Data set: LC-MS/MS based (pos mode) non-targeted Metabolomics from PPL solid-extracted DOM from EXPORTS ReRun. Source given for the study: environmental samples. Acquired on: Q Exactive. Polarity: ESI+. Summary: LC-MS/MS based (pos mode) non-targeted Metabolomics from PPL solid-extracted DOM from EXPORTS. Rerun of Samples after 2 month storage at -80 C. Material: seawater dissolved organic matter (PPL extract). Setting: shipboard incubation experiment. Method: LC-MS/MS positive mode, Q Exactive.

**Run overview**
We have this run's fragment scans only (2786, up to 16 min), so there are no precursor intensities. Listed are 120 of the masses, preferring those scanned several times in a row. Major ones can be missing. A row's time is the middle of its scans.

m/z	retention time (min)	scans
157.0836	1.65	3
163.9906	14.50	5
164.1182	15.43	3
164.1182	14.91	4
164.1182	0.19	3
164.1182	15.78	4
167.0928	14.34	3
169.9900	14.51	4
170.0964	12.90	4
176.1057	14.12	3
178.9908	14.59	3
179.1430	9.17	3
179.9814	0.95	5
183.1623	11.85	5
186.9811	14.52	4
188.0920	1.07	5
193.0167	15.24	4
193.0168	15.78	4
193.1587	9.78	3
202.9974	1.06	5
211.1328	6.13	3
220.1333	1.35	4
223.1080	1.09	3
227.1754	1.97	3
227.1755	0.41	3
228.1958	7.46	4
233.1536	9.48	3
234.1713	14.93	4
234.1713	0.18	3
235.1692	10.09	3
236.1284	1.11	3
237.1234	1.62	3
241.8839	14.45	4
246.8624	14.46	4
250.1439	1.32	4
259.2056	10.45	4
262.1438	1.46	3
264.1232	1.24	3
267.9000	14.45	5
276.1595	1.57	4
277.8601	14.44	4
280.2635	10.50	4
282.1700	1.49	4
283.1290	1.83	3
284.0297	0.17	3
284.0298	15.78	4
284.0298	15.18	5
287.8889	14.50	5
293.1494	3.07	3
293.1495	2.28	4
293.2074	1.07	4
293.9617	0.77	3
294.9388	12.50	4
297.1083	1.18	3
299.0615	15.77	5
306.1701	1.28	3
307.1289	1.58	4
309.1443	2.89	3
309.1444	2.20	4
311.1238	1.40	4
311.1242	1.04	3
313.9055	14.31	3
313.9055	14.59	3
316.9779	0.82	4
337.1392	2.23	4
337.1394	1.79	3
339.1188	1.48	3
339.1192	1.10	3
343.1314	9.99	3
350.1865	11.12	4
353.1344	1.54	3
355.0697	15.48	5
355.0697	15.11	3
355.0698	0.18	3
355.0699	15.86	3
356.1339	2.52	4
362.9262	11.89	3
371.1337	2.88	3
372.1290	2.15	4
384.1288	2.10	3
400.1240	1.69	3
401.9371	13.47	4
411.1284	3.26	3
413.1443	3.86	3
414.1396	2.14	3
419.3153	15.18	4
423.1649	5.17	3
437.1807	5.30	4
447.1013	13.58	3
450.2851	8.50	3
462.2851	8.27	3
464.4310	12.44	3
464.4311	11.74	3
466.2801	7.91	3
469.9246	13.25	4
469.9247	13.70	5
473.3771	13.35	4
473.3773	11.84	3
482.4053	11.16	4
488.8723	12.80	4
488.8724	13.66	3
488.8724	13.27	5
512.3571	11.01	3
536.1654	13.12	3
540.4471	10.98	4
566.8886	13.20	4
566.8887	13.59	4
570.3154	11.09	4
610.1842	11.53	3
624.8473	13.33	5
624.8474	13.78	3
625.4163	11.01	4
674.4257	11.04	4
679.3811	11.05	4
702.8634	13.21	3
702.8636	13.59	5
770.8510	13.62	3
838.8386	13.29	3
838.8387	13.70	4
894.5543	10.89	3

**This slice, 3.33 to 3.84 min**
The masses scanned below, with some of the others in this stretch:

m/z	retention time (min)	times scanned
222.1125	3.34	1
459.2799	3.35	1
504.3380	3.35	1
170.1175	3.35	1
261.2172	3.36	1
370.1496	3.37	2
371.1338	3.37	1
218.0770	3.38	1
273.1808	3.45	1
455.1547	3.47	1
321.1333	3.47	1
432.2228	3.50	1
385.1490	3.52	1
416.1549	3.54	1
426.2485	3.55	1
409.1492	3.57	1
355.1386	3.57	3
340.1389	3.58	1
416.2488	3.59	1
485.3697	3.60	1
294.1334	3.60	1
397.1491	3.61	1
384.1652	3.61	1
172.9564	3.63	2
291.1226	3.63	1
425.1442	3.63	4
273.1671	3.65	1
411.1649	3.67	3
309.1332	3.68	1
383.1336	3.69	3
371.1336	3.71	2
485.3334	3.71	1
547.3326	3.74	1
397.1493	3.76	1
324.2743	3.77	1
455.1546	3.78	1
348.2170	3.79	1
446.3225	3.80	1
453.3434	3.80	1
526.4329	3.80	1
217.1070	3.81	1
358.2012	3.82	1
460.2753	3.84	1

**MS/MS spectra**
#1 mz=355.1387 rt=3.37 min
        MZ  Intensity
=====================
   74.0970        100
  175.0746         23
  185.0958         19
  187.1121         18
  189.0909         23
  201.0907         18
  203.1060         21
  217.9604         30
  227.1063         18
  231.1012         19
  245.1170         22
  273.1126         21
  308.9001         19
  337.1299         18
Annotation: Ion C17H23O8+, likely [M+H]+ of C17H22O8; structure open. (p = 0.94).
Annotated peaks:
185.0958: C13H13O+
187.1121: C13H15O+
189.0909: C12H13O2+
201.0907: C13H13O2+
227.1063: C15H15O2+
245.1170: C15H17O3+
273.1126: C16H17O4+
337.1299: C17H21O7+

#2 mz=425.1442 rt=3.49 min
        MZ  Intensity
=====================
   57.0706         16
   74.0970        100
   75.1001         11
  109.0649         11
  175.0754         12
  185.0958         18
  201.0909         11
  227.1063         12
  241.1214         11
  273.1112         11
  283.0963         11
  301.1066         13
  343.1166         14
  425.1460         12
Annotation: Best ion formula, uncertain: C20H25O10+. This scan alone may not settle the call.

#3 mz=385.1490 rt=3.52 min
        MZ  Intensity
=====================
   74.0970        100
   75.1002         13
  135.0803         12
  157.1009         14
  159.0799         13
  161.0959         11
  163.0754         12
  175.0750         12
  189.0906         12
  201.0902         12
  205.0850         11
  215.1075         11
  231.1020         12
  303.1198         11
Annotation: Ion C18H25O9+, likely [M+H]+ of C18H24O9; structure open. This scan alone may not settle the call. (p = 0.89).
Annotated peaks:
135.0803: C9H11O+
157.1009: C12H13+
159.0799: C11H11O+
161.0959: C11H13O+
163.0754: C10H11O2+
175.0750: C11H11O2+
189.0906: C12H13O2+
215.1075: C14H15O2+
231.1020: C14H15O3+

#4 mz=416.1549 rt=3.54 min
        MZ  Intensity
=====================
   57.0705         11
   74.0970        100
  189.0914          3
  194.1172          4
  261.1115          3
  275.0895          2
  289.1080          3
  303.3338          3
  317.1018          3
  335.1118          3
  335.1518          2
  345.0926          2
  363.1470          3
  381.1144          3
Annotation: Best ion formula, uncertain: C18H26NO10+. This scan alone may not settle the call. (p = 0.87).
Annotated peaks:
57.0705: C4H9+

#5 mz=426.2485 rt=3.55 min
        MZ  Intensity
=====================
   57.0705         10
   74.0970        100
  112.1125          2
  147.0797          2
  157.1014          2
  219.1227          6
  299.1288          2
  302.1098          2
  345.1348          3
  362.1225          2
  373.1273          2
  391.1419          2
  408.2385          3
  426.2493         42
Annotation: Tentative formulas, best first: C22H36NO7+ 0.92. If C22H36NO7+: fragments: 219.1227 C10H19O5+, 74.0970 C4H12N+, 57.0705 C4H9+.

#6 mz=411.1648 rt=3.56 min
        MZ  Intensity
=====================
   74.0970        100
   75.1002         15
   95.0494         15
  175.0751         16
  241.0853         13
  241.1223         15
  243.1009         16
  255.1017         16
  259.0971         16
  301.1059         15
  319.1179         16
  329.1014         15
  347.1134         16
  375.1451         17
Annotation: Best ion formula, uncertain: C20H27O9+. (p = 0.82).
Annotated peaks:
95.0494: C6H7O+
175.0751: C11H11O2+
241.1223: C16H17O2+
259.0971: C15H15O4+
319.1179: C17H19O6+
347.1134: C18H19O7+
375.1451: C20H23O7+

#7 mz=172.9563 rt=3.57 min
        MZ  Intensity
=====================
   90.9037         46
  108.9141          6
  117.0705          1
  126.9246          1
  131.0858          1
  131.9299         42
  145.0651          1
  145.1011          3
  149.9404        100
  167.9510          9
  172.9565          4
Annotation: Likely inorganic or metal-containing ion. (p = 0.80)

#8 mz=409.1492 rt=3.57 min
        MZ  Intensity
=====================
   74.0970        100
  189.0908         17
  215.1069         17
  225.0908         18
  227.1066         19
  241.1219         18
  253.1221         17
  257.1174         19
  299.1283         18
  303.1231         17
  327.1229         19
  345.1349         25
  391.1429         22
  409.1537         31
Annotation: Ion C20H25O9+, likely [M+H]+ of C20H24O9; structure open. (p = 0.92).
Annotated peaks:
189.0908: C12H13O2+
215.1069: C14H15O2+
225.0908: C15H13O2+
227.1066: C15H15O2+
241.1219: C16H17O2+
253.1221: C17H17O2+
257.1174: C16H17O3+
299.1283: C18H19O4+
303.1231: C17H19O5+
327.1229: C19H19O5+
345.1349: C19H21O6+
409.1537: C20H25O9+ (precursor)
Ranked candidates for C20H24O9 [M+H]+:
0.20 Eurycomanone, C=C1C(O)C2(O)OCC34C(CC5C(C)=CC(=O)C(O)C5(C)C23)OC(=O)C(O)C14O
0.11 CC1=CC(=O)C(O)C2(C)C1CC1OC(=O)C(O)C3(O)C(C)C4(O)C(=O)OCC13C42
0.07 CC1C(=O)OC2C(O)C34C5CC(C(C)(C)C)C36CC(=O)OC6OC4(C(=O)O5)C12O
0.04 CC1C(=O)OC2CC34C5OC(=O)C3(OC3OC(=O)C(O)C34C(C(C)(C)C)C5O)C21
0.58 something else

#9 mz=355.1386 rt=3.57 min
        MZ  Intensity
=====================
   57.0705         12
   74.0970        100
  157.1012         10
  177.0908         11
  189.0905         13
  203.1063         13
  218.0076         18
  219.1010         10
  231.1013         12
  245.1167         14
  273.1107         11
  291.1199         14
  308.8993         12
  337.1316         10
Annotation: Ion formula C17H23O8+; adduct and structure open. This scan alone may not settle the call.

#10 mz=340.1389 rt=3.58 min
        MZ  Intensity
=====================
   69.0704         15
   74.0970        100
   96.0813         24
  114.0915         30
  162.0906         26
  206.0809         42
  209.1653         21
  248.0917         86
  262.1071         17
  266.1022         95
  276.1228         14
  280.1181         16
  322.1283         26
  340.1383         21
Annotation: Ion C16H22NO7+, likely [M+H]+ of C16H21NO7; structure open. (p = 0.91).
Annotated peaks:
69.0704: C5H9+
74.0970: C4H12N+
96.0813: C6H10N+
114.0915: C6H12NO+
206.0809: C11H12NO3+
248.0917: C13H14NO4+
266.1022: C13H16NO5+
276.1228: C15H18NO4+
280.1181: C14H18NO5+
340.1383: C16H22NO7+ (precursor)

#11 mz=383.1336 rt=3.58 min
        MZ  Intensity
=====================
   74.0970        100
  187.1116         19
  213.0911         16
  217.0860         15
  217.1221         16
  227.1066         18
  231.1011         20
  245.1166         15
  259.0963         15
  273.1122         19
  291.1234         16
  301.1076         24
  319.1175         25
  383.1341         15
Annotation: Ion C18H23O9+, likely [M+H]+ of C18H22O9; structure open. (p = 0.94).
Annotated peaks:
187.1116: C13H15O+
213.0911: C14H13O2+
217.0860: C13H13O3+
217.1221: C14H17O2+
227.1066: C15H15O2+
259.0963: C15H15O4+
273.1122: C16H17O4+
291.1234: C16H19O5+
301.1076: C17H17O5+
319.1175: C17H19O6+
383.1341: C18H23O9+ (precursor)

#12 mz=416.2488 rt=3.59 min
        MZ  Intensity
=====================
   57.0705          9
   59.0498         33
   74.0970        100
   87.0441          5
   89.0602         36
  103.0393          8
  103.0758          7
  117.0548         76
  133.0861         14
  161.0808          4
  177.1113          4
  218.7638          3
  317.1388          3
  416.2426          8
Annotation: Ion formula C17H38NO10+; adduct and structure open. (p = 0.93).
Annotated peaks:
57.0705: C4H9+
59.0498: C3H7O+
87.0441: C4H7O2+
89.0602: C4H9O2+
103.0393: C4H7O3+
103.0758: C5H11O2+
117.0548: C5H9O3+
133.0861: C6H13O3+
161.0808: C7H13O4+

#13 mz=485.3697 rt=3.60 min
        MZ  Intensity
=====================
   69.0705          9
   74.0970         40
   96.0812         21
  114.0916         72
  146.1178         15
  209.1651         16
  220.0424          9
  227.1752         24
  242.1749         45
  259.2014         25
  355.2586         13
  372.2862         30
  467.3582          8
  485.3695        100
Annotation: Ion C25H49N4O5+, likely [M+H]+ of C25H48N4O5; structure open. (p = 0.98).
Annotated peaks:
69.0705: C5H9+
74.0970: C4H12N+
96.0812: C6H10N+
114.0916: C6H12NO+
146.1178: C7H16NO2+
209.1651: C12H21N2O+
227.1752: C12H23N2O2+
242.1749: C13H24NO3+
259.2014: C13H27N2O3+
372.2862: C19H38N3O4+
485.3695: C25H49N4O5+ (precursor)

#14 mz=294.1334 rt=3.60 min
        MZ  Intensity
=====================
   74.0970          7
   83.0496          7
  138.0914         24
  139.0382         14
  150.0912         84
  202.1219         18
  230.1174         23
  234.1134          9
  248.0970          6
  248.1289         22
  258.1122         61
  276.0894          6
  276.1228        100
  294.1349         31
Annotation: Ion C15H20NO5+, likely [M+H]+ of C15H19NO5; structure open. (p = 0.82).
Annotated peaks:
74.0970: C4H12N+
83.0496: C5H7O+
138.0914: C8H12NO+
150.0912: C9H12NO+
230.1174: C14H16NO2+
234.1134: C13H16NO3+
248.1289: C14H18NO3+
258.1122: C15H16NO3+
276.1228: C15H18NO4+
294.1349: C15H20NO5+ (precursor)

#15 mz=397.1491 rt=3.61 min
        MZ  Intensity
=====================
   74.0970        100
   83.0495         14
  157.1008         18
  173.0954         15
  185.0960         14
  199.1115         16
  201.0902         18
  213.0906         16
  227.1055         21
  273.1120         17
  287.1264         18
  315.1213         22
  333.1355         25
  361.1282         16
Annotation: Ion formula C19H25O9+; adduct and structure open. This scan alone may not settle the call.

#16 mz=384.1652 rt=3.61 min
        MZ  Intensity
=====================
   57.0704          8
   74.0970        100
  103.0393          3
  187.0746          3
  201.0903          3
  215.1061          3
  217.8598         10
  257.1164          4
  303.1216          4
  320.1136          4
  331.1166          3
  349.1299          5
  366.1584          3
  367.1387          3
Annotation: Ion formula C18H26NO8+; adduct and structure open. (p = 1.00).
Annotated peaks:
57.0704: C4H9+
349.1299: C18H21O7+

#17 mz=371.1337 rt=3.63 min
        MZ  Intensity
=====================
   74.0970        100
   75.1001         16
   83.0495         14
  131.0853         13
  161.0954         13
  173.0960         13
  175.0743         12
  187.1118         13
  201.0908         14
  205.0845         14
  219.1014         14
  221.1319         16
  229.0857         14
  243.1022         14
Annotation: Best ion formula, uncertain: C17H23O9+.

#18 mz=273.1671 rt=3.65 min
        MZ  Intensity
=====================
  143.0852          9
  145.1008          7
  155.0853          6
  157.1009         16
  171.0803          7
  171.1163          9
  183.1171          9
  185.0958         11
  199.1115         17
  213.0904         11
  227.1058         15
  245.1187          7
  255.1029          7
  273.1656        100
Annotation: Unassigned.

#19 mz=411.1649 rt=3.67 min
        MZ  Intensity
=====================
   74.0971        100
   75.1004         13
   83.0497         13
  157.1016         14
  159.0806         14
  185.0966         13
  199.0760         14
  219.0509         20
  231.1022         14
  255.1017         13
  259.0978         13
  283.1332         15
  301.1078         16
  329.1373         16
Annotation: Best ion formula, uncertain: C20H27O9+. (p = 0.57).
Annotated peaks:
83.0497: C5H7O+
157.1016: C12H13+
159.0806: C11H11O+
185.0966: C13H13O+
199.0760: C13H11O2+
219.0509: C8H11O7+
231.1022: C14H15O3+
259.0978: C15H15O4+
283.1332: C18H19O3+
301.1078: C17H17O5+

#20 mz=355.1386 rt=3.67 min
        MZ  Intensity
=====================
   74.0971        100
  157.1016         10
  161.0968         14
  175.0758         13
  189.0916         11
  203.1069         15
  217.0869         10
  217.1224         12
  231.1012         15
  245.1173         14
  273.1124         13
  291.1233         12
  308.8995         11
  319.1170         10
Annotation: Ion C17H23O8+, likely [M+H]+ of C17H22O8; structure open.

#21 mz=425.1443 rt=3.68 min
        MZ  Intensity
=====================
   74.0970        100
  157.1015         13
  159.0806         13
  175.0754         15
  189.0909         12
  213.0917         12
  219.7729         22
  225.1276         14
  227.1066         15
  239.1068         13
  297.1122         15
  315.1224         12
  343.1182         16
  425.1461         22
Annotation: Best ion formula, uncertain: C20H25O10+. (p = 0.54).
Annotated peaks:
157.1015: C12H13+
159.0806: C11H11O+
175.0754: C11H11O2+
189.0909: C12H13O2+
213.0917: C14H13O2+
225.1276: C16H17O+
227.1066: C15H15O2+
239.1068: C16H15O2+
297.1122: C18H17O4+
343.1182: C19H19O6+
425.1461: C20H25O10+ (precursor)
Ranked candidates for C20H24O10 [M+H]+:
0.21 Pasakbumin b, CC1=CC(=O)C(O)C2(C)C1CC1OC(=O)C(O)C3(O)C4(CO4)C(O)C4(O)OCC13C42
0.07 CC1=CC(=O)C(O)C2(C)C1CC1OC(=O)C(O)C3(O)C4(CO4)C(O)C4(O)COC13C42
0.72 something else

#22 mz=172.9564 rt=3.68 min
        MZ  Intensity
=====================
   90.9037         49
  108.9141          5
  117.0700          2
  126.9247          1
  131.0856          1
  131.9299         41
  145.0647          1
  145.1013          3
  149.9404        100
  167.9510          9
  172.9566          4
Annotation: Likely inorganic or metal-containing ion. (p = 0.80)

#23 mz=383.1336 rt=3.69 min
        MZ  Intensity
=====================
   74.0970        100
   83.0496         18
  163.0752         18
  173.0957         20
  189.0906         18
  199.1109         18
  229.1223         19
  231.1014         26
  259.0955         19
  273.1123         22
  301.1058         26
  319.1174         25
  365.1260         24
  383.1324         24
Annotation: Ion C18H23O9+, likely [M+H]+ of C18H22O9; structure open. (p = 0.93).
Annotated peaks:
83.0496: C5H7O+
163.0752: C10H11O2+
173.0957: C12H13O+
189.0906: C12H13O2+
229.1223: C15H17O2+
231.1014: C14H15O3+
273.1123: C16H17O4+
383.1324: C18H23O9+ (precursor)

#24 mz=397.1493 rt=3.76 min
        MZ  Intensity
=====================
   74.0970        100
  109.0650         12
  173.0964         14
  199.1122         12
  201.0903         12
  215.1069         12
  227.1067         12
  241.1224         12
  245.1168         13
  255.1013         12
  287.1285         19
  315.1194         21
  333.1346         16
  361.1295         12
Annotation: Ion C19H25O9+, likely [M+H]+ of C19H24O9; structure open. (p = 0.91).
Annotated peaks:
109.0650: C7H9O+
173.0964: C12H13O+
199.1122: C14H15O+
215.1069: C14H15O2+
227.1067: C15H15O2+
241.1224: C16H17O2+
255.1013: C16H15O3+
287.1285: C17H19O4+
333.1346: C18H21O6+
361.1295: C19H21O7+

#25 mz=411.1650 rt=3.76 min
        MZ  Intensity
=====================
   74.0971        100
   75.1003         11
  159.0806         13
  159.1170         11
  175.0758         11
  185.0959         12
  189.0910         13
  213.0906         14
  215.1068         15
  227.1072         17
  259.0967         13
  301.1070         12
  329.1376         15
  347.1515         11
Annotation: Ion C20H27O9+, likely [M+H]+ of C20H26O9; structure open. (p = 0.90).
Annotated peaks:
159.0806: C11H11O+
159.1170: C12H15+
175.0758: C11H11O2+
185.0959: C13H13O+
189.0910: C12H13O2+
213.0906: C14H13O2+
215.1068: C14H15O2+
227.1072: C15H15O2+
259.0967: C15H15O4+
301.1070: C17H17O5+

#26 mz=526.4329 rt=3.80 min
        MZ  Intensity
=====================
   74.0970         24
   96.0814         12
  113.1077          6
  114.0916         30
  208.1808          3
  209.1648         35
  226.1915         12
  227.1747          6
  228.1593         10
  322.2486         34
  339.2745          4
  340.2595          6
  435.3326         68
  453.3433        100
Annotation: Low-mass fragments fit 114.0916 C6H12NO+, 113.1077 C6H13N2+, 96.0814 C6H10N+, 74.0970 C4H12N+.

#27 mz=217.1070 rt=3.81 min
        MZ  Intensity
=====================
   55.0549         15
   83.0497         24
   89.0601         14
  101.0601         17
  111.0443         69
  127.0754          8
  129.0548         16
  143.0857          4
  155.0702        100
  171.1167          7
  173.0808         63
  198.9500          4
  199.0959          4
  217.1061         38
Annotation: Ion C10H17O5+, likely [M+H]+ of C10H16O5; structure open. (p = 0.87).
Annotated peaks:
55.0549: C4H7+
83.0497: C5H7O+
89.0601: C4H9O2+
101.0601: C5H9O2+
111.0443: C6H7O2+
127.0754: C7H11O2+
129.0548: C6H9O3+
155.0702: C8H11O3+
173.0808: C8H13O4+
217.1061: C10H17O5+ (precursor)

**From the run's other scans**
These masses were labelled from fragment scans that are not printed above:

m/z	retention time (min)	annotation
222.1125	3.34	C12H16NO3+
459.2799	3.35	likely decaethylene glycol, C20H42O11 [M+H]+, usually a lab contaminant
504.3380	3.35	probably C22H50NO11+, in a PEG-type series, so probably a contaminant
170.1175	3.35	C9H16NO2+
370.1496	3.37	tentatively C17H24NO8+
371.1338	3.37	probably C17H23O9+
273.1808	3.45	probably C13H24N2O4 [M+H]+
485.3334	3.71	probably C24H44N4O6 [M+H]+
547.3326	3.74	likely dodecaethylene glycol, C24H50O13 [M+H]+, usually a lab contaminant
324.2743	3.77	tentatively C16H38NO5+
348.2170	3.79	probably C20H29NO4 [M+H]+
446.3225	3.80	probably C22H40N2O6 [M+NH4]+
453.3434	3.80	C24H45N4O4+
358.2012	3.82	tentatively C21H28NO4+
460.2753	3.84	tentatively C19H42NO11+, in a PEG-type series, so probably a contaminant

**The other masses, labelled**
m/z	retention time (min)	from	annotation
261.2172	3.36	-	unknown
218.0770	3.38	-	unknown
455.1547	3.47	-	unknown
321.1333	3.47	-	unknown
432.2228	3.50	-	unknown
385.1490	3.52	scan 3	probably C18H24O9 [M+H]+
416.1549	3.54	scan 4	tentatively C18H26NO10+
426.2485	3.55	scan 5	unknown
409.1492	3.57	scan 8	probably C20H24O9 [M+H]+
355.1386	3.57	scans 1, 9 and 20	probably C17H22O8 [M+H]+
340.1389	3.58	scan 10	probably C16H21NO7 [M+H]+
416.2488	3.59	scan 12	C17H38NO10+, in a PEG-type series, so probably a contaminant
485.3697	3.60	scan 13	probably C25H48N4O5 [M+H]+
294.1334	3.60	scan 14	probably C15H19NO5 [M+H]+
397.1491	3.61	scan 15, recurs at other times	probably C19H25O9+ (perhaps background, or a peak's tail)
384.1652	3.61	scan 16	C18H26NO8+
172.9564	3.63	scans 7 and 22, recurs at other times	probably an inorganic or metal-containing ion (perhaps background, or a peak's tail)
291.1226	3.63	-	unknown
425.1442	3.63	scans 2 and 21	tentatively C20H25O10+
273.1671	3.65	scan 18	unknown
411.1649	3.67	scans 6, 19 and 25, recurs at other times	probably C20H26O9 [M+H]+ (perhaps background, or a peak's tail)
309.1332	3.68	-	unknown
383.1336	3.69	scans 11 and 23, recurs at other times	probably C18H22O9 [M+H]+ (perhaps background, or a peak's tail)
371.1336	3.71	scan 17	tentatively C17H23O9+
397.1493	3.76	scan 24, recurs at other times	probably C19H24O9 [M+H]+ (perhaps background, or a peak's tail)
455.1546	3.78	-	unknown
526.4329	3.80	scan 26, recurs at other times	unknown (perhaps background, or a peak's tail)
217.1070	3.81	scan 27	probably C10H16O5 [M+H]+